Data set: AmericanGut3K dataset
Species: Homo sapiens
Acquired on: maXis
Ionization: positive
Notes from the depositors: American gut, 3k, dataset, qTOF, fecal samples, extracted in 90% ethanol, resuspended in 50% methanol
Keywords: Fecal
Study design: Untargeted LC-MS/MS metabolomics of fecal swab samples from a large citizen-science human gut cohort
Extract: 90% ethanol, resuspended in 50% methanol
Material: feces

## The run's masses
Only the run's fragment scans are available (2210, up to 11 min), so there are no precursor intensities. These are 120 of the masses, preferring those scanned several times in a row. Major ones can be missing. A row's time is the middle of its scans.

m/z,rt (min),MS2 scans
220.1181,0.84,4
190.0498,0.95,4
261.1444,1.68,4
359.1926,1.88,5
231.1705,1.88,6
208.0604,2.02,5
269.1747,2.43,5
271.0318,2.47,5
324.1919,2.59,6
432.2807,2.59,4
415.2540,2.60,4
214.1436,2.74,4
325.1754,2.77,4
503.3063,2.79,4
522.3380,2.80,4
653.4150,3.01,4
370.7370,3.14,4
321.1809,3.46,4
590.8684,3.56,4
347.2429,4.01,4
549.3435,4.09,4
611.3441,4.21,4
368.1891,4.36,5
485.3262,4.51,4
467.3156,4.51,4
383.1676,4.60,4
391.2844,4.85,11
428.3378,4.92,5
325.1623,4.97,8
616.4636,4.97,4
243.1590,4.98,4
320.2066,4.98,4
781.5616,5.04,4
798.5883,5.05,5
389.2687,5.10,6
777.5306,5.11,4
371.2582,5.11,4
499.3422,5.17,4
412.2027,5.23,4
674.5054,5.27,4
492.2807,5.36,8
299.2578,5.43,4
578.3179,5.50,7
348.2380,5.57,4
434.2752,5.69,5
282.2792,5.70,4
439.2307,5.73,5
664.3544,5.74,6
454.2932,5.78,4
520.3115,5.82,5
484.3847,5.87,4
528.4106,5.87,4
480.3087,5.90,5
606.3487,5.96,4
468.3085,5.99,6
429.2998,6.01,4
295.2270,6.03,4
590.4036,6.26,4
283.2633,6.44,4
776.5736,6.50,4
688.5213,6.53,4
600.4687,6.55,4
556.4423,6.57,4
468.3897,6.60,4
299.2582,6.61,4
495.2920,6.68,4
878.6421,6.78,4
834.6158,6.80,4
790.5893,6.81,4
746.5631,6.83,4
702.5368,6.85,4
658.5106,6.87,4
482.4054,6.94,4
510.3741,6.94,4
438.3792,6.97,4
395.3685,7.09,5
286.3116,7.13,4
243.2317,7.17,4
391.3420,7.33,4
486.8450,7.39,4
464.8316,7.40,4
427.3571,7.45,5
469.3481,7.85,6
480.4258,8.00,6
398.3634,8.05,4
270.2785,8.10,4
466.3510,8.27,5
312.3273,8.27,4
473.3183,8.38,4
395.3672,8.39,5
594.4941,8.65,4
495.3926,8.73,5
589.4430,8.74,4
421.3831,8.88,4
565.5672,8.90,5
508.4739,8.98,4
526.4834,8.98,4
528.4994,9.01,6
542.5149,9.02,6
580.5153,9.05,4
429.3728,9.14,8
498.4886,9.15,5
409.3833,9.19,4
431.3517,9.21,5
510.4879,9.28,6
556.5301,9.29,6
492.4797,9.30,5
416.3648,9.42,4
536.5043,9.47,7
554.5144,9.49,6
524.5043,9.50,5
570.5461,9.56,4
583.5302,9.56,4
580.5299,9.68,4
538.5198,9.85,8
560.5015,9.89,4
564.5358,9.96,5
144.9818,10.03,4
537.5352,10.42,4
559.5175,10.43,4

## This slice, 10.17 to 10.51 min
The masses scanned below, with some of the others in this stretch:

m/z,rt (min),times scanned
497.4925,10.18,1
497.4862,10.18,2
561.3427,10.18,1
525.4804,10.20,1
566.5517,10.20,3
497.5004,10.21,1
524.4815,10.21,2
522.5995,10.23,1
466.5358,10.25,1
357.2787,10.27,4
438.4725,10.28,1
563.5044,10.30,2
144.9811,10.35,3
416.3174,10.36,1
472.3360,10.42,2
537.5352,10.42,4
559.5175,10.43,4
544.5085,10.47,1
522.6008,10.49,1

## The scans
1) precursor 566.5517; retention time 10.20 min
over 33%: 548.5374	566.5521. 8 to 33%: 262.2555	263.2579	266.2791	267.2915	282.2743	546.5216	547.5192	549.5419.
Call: A weak lead: Cer 36:1;O2, C36H71NO3, [M+H]+.

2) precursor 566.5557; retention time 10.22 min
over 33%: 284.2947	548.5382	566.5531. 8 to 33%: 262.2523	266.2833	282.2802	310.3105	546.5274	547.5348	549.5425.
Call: No formula scored well. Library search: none.

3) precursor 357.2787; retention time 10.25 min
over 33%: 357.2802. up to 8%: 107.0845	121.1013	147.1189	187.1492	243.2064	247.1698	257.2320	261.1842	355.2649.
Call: Fragments with one fitting formula: 121.1013 C9H13+. No formula scored well. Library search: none.

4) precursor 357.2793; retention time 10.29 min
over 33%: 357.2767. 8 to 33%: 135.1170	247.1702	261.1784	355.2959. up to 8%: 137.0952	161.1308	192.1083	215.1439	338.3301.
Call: Best ion formula, uncertain: C24H37O2+.

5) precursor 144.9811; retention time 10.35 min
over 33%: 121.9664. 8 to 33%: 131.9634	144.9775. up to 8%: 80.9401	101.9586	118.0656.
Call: Likely inorganic or metal-containing ion.

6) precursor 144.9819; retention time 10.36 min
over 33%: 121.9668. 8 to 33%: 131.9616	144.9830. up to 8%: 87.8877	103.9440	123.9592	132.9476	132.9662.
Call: Likely inorganic or metal-containing ion.

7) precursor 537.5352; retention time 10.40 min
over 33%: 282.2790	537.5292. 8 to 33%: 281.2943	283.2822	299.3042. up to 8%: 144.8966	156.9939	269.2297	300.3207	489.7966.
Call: Formula candidates: C34H69N2O2+, score 0.32. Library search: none.

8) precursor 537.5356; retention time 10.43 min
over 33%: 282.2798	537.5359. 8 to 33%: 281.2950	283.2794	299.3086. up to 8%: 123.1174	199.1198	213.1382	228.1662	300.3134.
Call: The ion is C34H69N2O2+. A better scan would help confirm this.

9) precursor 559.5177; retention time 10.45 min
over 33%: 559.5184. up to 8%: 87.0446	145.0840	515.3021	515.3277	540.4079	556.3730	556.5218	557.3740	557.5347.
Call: Best ion formula, uncertain: C34H68N2NaO2+. This ion alone may not settle the call.

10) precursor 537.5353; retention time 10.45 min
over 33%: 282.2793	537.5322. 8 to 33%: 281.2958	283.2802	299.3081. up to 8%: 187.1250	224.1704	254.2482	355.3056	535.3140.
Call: Ion C34H69N2O2+, likely [M+H]+ of C34H68N2O2; structure open. A better scan would help confirm this.
Chance of each structure for C34H68N2O2 [M+H]+: N-[2-(hexadecanoylamino)ethyl]hexadecanamide, CCCCCCCCCCCCCCCC(=O)NCCNC(=O)CCCCCCCCCCCCCCC (45%); other (55%)
Peak assignments: 537.5322 C34H69N2O2+ (precursor); 282.2793 C18H36NO+

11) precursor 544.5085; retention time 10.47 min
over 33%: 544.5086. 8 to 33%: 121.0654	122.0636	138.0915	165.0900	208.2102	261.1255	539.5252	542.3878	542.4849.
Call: Best ion formula, uncertain: C36H66NO2+.

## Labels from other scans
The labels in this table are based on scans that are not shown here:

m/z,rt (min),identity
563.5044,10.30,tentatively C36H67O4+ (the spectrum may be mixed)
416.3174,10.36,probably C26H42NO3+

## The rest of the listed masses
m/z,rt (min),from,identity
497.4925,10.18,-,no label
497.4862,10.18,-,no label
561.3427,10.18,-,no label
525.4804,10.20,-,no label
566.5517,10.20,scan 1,"tentatively Cer 36:1;O2, C36H71NO3 [M+H]+"
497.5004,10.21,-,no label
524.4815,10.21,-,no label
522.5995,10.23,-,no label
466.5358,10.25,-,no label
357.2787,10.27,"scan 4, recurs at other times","tentatively C24H37O2+ (perhaps background, or a peak's tail)"
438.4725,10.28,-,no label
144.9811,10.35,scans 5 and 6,probably an inorganic or metal-containing ion
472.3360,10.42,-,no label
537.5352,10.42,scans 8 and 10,probably C34H68N2O2 [M+H]+
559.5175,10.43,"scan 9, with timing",probably [M+Na]+ of the molecule that gives 537.5352 (C34H68N2O2)
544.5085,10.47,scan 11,tentatively C36H66NO2+
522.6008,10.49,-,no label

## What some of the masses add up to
- At 10.42 min, 2 masses probably come from one molecule, C34H68N2O2: 537.5352 [M+H]+ and 559.5175 [M+Na]+.